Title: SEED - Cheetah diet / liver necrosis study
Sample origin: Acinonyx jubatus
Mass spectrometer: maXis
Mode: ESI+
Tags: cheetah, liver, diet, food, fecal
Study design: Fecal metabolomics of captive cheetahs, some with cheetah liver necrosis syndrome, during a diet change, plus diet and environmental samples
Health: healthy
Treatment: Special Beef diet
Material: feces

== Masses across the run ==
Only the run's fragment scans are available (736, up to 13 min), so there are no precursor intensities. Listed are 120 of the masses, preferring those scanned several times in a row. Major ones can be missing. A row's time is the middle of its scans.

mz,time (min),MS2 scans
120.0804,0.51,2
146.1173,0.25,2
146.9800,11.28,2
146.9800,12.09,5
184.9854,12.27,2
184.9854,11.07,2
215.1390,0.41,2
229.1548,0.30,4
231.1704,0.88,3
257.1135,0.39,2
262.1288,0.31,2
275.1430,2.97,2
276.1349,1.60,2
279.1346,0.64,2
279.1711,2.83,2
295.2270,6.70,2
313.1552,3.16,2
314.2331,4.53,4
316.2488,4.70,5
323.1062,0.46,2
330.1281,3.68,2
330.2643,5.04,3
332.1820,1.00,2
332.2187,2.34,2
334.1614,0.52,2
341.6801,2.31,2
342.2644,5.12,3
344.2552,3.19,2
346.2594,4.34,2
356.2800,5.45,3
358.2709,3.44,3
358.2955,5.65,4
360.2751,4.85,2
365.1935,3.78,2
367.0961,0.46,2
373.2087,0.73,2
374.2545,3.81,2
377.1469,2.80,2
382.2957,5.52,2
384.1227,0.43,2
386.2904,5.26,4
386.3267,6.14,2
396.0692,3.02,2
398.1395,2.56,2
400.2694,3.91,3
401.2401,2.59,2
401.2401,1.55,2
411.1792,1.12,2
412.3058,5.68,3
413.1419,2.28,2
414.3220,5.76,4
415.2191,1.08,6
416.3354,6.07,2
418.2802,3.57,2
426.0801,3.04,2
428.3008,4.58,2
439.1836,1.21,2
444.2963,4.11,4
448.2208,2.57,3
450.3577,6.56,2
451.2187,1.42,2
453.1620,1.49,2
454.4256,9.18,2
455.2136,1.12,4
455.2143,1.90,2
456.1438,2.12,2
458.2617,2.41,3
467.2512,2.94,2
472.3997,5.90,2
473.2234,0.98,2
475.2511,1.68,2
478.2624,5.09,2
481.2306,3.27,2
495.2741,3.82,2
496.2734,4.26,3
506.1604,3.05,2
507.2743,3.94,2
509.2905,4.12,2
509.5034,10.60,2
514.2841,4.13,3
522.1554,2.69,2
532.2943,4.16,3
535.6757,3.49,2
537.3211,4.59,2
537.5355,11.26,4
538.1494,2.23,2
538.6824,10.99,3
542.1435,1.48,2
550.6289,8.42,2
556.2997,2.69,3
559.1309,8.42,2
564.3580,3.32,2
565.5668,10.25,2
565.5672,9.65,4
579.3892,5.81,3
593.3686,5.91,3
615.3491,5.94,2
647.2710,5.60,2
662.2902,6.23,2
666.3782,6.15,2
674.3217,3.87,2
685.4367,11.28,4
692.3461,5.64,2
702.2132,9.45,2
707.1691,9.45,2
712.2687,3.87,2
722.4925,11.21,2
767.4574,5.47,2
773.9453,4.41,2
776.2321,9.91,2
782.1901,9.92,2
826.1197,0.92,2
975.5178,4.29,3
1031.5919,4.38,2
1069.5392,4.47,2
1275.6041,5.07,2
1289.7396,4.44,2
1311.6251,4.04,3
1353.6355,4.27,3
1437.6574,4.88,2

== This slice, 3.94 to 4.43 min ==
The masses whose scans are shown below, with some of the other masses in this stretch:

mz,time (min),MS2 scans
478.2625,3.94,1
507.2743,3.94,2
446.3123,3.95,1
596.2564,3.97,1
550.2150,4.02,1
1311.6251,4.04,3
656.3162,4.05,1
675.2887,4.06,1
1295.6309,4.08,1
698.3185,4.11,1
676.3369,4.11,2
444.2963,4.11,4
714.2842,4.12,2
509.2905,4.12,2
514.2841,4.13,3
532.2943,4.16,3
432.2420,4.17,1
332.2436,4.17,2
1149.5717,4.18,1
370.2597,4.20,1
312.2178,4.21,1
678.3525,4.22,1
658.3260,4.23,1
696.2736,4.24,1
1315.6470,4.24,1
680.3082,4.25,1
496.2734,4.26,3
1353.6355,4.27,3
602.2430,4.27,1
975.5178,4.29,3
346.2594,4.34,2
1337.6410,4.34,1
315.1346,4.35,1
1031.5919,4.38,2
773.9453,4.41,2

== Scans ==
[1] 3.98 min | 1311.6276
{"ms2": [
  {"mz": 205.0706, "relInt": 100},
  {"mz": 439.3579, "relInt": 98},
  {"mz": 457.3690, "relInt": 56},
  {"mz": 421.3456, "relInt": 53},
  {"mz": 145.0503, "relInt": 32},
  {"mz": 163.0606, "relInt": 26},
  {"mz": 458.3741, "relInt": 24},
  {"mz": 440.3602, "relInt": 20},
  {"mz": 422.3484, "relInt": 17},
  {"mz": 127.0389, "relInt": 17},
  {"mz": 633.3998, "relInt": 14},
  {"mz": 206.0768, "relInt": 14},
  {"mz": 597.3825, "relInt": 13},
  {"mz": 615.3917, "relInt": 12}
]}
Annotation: Fragments: 457.3690 C30H49O3+, 439.3579 C30H47O2+, 421.3456 C30H45O+, 205.0706 C8H13O6+. The ion is C61H99O30+. (p = 0.98)

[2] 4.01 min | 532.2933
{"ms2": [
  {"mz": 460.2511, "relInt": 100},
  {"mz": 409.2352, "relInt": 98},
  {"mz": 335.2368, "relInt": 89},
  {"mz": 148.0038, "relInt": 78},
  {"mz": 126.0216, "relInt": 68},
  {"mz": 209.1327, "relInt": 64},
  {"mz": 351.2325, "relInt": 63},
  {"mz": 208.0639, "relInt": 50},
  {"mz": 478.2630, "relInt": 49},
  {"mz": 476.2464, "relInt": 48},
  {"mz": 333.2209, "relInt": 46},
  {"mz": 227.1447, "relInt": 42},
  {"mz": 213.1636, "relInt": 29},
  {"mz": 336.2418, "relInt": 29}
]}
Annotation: C26H46NO8S+; most likely C26H45NO8S as [M+H]+. No structure assigned. (p = 0.72).
Candidates for C26H45NO8S [M+H]+, with the chance of each:
  CC(CCC(=O)NCCS(=O)(=O)O)C1CCC2C3C(O)CC4C(O)C(O)CCC4(C)C3CC(O)C12C 0.09
  CC(CCC(=O)NCCS(=O)(=O)O)C1CCC2(O)C3C(O)CC4CC(O)CC(O)C4(C)C3CCC12C 0.06
  CC(CCC(=O)NCCS(=O)(=O)O)C1CCC2C3C(O)C(O)C4CC(O)CCC4(C)C3CC(O)C12C (in silico) 0.04
  other 0.81

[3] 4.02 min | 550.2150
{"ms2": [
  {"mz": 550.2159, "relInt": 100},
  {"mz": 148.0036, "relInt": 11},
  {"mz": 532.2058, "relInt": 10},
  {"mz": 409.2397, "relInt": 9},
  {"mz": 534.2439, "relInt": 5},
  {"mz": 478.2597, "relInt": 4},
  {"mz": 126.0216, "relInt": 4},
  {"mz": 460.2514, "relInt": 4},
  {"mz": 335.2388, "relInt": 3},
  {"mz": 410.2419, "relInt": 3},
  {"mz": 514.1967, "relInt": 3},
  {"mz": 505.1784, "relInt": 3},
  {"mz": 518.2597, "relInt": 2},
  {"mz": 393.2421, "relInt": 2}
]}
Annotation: Unassigned.

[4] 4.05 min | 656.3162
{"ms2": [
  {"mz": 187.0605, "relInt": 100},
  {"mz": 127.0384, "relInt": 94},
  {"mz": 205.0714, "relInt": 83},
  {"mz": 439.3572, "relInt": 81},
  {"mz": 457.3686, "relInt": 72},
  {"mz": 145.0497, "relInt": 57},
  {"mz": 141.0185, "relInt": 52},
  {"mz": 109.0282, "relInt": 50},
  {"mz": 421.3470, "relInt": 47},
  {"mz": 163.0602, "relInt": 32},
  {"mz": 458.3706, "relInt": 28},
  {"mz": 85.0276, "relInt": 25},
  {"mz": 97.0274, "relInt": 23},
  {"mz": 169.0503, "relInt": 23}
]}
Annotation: By mass alone: 141.0185 C6H5O4+, 109.0282 C6H5O2+, 85.0276 C4H5O2+.

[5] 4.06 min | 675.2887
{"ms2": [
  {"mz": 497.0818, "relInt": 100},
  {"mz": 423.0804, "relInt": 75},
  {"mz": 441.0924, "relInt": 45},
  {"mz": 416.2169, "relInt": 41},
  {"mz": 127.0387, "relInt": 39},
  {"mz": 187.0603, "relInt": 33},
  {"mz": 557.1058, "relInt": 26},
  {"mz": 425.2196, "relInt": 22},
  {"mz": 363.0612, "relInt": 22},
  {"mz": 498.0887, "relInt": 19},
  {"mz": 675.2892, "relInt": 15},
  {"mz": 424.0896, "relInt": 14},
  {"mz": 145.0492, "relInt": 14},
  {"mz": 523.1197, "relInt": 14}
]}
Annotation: No confident match or formula.

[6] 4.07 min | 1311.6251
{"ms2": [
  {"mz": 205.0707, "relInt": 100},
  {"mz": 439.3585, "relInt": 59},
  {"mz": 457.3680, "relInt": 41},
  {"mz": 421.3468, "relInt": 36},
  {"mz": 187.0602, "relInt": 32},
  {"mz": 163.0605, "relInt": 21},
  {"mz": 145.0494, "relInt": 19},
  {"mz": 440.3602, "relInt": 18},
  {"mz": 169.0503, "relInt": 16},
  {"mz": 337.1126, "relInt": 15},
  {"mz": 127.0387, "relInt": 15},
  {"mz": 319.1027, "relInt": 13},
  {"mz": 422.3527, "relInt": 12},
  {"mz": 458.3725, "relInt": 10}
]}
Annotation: The ion is C61H99O30+. (p = 0.98)

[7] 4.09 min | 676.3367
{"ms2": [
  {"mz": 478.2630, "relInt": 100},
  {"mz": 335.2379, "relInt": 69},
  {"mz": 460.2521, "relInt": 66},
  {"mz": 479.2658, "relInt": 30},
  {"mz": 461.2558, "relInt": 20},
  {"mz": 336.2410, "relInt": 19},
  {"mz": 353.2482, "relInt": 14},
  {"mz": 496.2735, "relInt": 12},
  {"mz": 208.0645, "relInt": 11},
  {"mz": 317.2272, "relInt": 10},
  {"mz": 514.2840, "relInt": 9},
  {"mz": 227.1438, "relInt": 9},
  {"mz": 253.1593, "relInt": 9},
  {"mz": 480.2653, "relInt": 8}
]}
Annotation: Neutral losses: C6H12O6 to 496.2735. C32H54NO12S+; most likely C32H53NO12S as [M+H]+. No structure assigned. (p = 0.83)

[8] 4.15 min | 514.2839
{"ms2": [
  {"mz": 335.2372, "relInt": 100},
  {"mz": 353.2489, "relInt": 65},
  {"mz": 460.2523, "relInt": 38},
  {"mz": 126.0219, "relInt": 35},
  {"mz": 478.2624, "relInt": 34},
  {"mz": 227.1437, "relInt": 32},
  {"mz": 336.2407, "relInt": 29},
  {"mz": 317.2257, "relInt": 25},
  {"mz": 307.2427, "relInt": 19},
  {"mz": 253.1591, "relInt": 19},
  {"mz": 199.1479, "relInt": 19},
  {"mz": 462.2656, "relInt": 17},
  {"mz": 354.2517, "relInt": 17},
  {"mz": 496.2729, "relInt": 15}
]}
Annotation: Neutral losses: H2O to 496.2729, 2 H2O to 478.2624, 3 H2O to 460.2523. [M+H]+ of C26H43NO7S, probably 7-oxo-taurodeoxycholate, CC(CCC(=O)NCCS(=O)(=O)O)C1CCC2C3C(=O)CC4CC(O)CCC4(C)C3CC(O)C12C. (p = 0.70).
Candidates for C26H43NO7S [M+H]+, with the chance of each:
  7-oxo-taurodeoxycholate, CC(CCC(=O)NCCS(=O)(=O)O)C1CCC2C3C(=O)CC4CC(O)CCC4(C)C3CC(O)C12C 0.70
  other 0.30

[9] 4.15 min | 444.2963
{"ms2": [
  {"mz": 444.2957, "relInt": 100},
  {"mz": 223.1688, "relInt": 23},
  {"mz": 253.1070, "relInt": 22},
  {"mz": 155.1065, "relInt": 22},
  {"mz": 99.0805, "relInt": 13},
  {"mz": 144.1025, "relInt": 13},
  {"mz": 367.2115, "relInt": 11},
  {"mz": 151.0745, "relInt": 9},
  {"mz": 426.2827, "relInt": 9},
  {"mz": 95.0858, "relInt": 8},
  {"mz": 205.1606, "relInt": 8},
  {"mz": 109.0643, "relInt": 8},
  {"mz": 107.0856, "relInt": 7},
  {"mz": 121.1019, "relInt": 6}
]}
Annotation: Fragment formulas: 367.2115 C20H31O6+, 223.1688 C14H23O2+, 155.1065 C9H15O2+, 151.0745 C9H11O2+, 144.1025 C7H14NO2+, 99.0805 C6H11O+. Best ion formula, uncertain: C23H42NO7+. (p = 0.59)

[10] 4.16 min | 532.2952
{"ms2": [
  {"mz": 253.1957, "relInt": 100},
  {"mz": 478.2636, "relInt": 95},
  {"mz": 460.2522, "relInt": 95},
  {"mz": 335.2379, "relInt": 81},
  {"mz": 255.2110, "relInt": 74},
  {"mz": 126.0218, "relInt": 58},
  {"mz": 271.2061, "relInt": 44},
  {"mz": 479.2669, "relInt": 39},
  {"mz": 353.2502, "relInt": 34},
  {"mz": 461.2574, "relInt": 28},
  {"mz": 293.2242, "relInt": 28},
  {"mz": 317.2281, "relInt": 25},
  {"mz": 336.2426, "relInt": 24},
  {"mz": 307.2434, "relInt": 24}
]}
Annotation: Fragments: 478.2636 C26H40NO5S+, 460.2522 C26H38NO4S+, 335.2379 C24H31O+, 253.1957 C19H25+. C26H46NO8S+; most likely C26H45NO8S as [M+H]+. No structure assigned. (p = 0.99)

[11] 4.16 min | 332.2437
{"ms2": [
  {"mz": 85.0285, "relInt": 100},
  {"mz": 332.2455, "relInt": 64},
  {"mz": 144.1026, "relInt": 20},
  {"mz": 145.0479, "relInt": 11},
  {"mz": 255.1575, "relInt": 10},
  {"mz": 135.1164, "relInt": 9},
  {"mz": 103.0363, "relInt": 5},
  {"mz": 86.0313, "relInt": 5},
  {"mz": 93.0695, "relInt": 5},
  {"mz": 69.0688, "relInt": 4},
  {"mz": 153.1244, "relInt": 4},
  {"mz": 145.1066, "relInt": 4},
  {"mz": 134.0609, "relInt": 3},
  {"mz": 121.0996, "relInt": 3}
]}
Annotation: Lipid: CAR 10:0;O (C17H33NO5, [M+H]+).

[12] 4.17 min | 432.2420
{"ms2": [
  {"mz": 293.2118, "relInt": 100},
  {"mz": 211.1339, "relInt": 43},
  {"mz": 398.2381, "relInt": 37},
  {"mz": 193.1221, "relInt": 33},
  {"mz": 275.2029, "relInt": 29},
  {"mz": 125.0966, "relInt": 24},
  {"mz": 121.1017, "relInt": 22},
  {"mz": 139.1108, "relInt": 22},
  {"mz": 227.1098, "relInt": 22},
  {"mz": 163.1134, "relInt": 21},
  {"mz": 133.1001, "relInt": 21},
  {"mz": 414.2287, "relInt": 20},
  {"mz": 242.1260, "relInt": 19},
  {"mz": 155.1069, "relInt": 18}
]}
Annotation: Fragment formulas: 293.2118 C18H29O3+, 193.1221 C12H17O2+. Best ion formula, uncertain: C21H38NO6S+. (p = 0.65)

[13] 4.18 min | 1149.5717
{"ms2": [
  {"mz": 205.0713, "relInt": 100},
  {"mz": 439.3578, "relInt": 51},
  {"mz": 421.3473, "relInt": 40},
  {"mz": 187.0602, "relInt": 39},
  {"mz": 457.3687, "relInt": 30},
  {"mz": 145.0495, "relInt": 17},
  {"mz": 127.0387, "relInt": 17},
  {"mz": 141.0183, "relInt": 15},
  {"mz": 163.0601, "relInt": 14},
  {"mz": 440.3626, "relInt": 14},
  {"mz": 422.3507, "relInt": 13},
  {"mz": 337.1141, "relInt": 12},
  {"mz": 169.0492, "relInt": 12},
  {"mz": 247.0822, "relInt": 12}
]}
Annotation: [M+H]+ of C55H88O25; a weak lead is CC(=O)OC1C(OC2OC(C)C(O)C(O)C2O)C(C)(C)CC2C3=CCC4C5(C)CCC(OC6OC(C(=O)O)C(O)C(OC7OC(CO)C(O)C7O)C6OC6OC(CO)C(O)C(O)C6O)C(C)(C)C5CCC4(C)C3(C)CC(O)C21CO or something close to it. (p = 0.51)

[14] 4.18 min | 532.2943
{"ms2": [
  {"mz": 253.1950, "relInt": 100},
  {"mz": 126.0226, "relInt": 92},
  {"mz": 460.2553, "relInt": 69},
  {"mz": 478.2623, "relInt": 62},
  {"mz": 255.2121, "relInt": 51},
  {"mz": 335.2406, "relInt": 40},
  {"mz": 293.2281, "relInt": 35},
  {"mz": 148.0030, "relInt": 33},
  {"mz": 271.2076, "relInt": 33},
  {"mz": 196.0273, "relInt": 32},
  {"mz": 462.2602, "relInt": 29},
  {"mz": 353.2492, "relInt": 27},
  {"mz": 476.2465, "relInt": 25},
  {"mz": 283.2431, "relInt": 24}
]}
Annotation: C26H46NO8S+; most likely C26H45NO8S as [M+H]+. No structure assigned. (p = 0.97) Class: Steroids and steroid derivatives.

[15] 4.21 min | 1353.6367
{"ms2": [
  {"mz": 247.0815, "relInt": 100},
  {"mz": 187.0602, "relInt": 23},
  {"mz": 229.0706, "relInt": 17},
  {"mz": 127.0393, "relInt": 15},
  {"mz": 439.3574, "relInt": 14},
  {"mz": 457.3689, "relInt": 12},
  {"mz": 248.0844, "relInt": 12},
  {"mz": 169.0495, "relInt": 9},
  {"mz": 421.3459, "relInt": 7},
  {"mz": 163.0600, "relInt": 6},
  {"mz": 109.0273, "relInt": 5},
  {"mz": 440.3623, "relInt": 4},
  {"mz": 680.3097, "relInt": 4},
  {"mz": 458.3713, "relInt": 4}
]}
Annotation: The ion is C63H101O31+. (p = 0.90)

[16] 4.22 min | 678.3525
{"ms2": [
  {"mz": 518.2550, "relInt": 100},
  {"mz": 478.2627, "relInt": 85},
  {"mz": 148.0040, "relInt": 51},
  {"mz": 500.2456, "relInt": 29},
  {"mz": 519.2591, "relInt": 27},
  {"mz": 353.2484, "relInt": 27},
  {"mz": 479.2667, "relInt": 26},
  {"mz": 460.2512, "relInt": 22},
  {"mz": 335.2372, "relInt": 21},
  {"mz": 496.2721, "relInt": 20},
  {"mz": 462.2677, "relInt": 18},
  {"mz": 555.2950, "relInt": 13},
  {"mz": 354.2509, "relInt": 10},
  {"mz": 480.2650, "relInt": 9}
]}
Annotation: [M+H]+ of C32H55NO12S; a weak lead is CC(CCC(=O)NCCS(=O)(=O)O)C1CCC2C3C(O)CC4CC(OC5OC(CO)C(O)C(O)C5O)CCC4(C)C3CC(O)C12C or something close to it. (p = 0.52). Class: Steroids and steroid derivatives. A better scan would help confirm this.
Candidates for C32H55NO12S [M+H]+, with the chance of each:
  CC(CCC(=O)NCCS(=O)(=O)O)C1CCC2C3C(O)CC4CC(OC5OC(CO)C(O)C(O)C5O)CCC4(C)C3CC(O)C12C 0.35
  other 0.65

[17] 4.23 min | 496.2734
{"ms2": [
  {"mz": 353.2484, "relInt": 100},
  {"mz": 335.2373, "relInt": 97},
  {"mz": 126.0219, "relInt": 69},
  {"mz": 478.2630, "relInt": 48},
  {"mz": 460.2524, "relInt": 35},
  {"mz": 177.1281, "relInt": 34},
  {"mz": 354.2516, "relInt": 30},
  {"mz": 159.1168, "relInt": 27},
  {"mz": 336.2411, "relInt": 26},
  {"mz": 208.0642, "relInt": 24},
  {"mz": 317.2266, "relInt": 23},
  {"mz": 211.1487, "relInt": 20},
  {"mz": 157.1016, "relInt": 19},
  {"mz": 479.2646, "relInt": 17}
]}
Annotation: The ion is C26H42NO6S+. (p = 1.00) Class: Steroids and steroid derivatives.

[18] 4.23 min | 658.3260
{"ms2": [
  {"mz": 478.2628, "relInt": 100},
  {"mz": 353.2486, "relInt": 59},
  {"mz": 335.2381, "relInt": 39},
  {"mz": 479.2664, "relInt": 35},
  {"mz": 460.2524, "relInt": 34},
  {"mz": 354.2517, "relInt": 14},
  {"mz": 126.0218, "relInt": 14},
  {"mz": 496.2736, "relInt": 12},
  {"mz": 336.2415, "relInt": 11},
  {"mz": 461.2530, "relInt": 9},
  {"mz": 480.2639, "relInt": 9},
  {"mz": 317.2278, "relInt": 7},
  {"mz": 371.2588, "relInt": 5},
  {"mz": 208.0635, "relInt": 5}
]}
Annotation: Neutral losses: C6H10O5 to 496.2736, C6H12O6 to 478.2628. C32H52NO11S+; most likely C32H51NO11S as [M+H]+. No structure assigned. (p = 0.88).
Candidates for C32H51NO11S [M+H]+, with the chance of each:
  CC(CCC(=O)NCCS(=O)(=O)O)C1CCC2C3C(OC4OC(CO)C(O)C(O)C4O)CC4=CC(=O)CCC4(C)C3CCC12C (in silico) 0.15
  other 0.85

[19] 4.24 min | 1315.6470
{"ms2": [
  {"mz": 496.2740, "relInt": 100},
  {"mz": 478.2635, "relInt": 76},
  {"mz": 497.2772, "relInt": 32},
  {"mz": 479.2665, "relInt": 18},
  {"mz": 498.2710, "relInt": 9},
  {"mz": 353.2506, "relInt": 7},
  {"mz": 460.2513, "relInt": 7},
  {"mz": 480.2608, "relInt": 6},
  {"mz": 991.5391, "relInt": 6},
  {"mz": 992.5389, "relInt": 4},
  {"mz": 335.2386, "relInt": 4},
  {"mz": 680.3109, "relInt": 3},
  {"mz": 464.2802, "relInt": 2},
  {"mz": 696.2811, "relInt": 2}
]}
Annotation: Appears at about the same time as scan 18, and the two masses fit one molecule, C32H51NO11S, as [M+H]+ there and [2M+H]+ here. That would make the ion C64H103N2O22S2+.

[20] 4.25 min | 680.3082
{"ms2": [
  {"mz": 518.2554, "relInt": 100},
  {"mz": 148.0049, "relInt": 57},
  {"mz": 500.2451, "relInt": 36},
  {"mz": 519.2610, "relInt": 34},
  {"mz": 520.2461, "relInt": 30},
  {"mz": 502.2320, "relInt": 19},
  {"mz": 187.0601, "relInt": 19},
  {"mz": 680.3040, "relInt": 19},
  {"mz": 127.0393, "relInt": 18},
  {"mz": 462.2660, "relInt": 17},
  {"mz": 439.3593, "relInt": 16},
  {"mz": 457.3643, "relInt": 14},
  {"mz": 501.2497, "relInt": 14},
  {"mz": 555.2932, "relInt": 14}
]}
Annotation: Comes out with scan 18, and the two masses fit one molecule, C32H51NO11S, as [M+H]+ there and [M+Na]+ here. So this ion is probably C32H51NNaO11S+.

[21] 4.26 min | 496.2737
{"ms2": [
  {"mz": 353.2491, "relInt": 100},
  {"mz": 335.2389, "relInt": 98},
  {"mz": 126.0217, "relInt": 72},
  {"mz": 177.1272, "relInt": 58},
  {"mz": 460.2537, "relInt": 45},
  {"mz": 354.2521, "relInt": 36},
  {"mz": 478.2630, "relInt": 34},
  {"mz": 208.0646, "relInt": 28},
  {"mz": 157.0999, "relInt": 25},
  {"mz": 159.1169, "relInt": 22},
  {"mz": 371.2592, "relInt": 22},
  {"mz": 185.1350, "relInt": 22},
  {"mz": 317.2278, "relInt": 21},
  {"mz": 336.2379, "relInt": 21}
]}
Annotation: The ion is C26H42NO6S+. (p = 1.00)

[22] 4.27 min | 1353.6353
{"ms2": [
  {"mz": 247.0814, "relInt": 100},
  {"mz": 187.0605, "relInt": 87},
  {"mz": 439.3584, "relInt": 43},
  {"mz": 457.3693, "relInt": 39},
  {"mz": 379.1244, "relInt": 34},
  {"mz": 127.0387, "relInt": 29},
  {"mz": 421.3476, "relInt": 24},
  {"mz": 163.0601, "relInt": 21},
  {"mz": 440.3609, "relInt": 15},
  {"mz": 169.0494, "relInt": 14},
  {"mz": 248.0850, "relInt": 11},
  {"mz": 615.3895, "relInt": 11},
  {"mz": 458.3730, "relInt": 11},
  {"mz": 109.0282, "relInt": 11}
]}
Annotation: Best ion formula, uncertain: C63H101O31+. (p = 0.89)

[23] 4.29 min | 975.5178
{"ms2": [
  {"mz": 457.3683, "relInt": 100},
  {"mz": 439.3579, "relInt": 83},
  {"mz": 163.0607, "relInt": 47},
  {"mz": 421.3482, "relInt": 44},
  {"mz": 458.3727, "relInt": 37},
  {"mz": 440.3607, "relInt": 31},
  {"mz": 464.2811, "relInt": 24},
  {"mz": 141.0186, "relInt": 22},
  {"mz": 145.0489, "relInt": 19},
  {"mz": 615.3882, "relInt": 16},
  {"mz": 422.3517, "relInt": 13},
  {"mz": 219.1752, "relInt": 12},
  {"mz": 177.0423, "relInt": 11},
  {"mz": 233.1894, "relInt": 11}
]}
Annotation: C48H79O20+; most likely C48H78O20 as [M+H]+. No structure assigned. (p = 0.94)

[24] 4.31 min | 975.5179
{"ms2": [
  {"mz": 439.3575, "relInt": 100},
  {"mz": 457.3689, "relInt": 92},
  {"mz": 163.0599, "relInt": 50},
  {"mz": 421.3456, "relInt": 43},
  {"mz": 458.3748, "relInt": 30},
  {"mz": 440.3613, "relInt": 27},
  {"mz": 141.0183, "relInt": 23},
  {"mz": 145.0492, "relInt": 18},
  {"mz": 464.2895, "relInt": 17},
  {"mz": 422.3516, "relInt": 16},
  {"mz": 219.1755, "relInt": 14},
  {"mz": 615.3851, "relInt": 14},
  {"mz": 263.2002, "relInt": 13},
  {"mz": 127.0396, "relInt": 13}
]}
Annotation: C48H79O20+; most likely C48H78O20 as [M+H]+. No structure assigned. (p = 0.94)

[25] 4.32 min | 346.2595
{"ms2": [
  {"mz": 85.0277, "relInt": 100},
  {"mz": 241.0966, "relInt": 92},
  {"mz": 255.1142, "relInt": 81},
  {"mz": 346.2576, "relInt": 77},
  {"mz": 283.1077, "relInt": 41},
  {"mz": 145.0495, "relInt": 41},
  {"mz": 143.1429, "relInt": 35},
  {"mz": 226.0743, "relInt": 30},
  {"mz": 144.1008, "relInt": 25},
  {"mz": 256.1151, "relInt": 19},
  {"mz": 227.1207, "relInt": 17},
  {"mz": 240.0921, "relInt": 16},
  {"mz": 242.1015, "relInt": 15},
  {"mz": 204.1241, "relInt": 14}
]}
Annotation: Fragments are those of a acylcarnitine. Mass fits CAR 11:0;O, C18H35NO5, as [M+H]+.

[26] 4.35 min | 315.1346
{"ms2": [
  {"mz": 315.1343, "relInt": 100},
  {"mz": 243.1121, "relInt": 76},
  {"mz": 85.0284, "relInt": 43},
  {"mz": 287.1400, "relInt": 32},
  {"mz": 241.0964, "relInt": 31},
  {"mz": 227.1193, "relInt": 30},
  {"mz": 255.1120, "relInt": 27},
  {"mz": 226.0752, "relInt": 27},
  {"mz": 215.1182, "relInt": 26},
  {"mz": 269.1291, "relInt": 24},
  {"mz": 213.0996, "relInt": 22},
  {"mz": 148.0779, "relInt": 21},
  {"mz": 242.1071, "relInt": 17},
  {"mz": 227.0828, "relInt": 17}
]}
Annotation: Neutral losses: CO to 287.1400, CH2O2 to 269.1291, C2H4O2 to 255.1120. Fragment formulas: 287.1400 C16H19N2O3+, 255.1120 C15H15N2O2+, 243.1121 C14H15N2O2+, 241.0964 C14H13N2O2+, 215.1182 C13H15N2O+, 85.0284 C4H5O2+. C17H19N2O4+; most likely C17H18N2O4 as [M+H]+. No structure assigned. (p = 0.77)

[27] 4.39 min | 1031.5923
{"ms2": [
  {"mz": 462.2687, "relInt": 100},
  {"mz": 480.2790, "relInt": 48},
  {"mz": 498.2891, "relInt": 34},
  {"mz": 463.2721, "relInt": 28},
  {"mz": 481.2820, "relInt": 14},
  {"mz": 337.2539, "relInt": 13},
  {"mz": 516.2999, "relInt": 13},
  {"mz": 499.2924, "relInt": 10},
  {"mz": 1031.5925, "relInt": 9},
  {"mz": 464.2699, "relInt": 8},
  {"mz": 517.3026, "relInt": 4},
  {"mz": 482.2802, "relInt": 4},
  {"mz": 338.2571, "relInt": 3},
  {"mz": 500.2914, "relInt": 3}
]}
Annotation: The ion is C52H91N2O14S2+. (p = 1.00) Class: Steroids and steroid derivatives.

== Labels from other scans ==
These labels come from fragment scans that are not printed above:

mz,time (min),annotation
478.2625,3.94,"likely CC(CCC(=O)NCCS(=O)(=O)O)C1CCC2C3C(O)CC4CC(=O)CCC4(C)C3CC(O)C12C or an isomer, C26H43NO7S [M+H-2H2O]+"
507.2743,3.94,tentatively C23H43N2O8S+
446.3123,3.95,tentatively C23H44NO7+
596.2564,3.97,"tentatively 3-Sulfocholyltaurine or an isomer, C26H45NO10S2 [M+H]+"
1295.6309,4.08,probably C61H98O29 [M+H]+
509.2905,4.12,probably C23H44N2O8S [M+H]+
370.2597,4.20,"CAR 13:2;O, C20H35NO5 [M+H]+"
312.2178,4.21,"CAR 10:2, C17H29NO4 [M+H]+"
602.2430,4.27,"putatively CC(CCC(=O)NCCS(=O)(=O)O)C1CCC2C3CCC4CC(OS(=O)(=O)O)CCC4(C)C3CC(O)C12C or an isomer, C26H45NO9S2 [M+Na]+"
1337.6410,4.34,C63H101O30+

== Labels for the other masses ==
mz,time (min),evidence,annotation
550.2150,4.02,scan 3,unlabelled
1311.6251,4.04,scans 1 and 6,C61H99O30+
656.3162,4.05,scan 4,unlabelled
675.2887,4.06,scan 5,unlabelled
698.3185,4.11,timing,probably [M+Na]+ of the molecule that gives 676.3369 (C32H53NO12S)
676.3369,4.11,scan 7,probably C32H53NO12S [M+H]+
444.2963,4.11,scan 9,tentatively C23H42NO7+
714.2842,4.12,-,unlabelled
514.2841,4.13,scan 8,"likely 7-oxo-taurodeoxycholate, C26H43NO7S [M+H]+"
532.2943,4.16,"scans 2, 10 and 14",probably C26H45NO8S [M+H]+
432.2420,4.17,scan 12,tentatively C21H38NO6S+
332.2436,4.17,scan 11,"CAR 10:0;O, C17H33NO5 [M+H]+"
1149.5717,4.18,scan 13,"tentatively CC(=O)OC1C(OC2OC(C)C(O)C(O)C2O)C(C)(C)CC2C3=CCC4C5(C)CCC(OC6OC(C(=O)O)C(O)C(OC7OC(CO)C(O)C7O)C6OC6OC(CO)C(O)C(O)C6O)C(C)(C)C5CCC4(C)C3(C)CC(O)C21CO or an isomer, C55H88O25 [M+H]+"
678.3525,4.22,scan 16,"tentatively CC(CCC(=O)NCCS(=O)(=O)O)C1CCC2C3C(O)CC4CC(OC5OC(CO)C(O)C(O)C5O)CCC4(C)C3CC(O)C12C or an isomer, C32H55NO12S [M+H]+"
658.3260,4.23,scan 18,probably C32H51NO11S [M+H]+
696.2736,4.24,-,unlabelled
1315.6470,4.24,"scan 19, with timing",probably [2M+H]+ of the molecule that gives 658.3260 (C32H51NO11S)
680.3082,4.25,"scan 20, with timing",probably [M+Na]+ of the molecule that gives 658.3260 (C32H51NO11S)
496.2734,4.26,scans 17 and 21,C26H42NO6S+
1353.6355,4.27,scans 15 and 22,C63H101O31+
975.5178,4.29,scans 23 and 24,probably C48H78O20 [M+H]+
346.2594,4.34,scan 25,"CAR 11:0;O, C18H35NO5 [M+H]+"
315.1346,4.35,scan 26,probably C17H18N2O4 [M+H]+
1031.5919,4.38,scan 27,C52H91N2O14S2+
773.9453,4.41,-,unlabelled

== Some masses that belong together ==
- At 4.11 min, 2 masses probably come from one molecule, C32H53NO12S: 676.3369 [M+H]+ and 698.3185 [M+Na]+.
- At 4.23 min, 3 masses probably come from one molecule, C32H51NO11S: 658.3260 [M+H]+, 680.3082 [M+Na]+ and 1315.6470 [2M+H]+.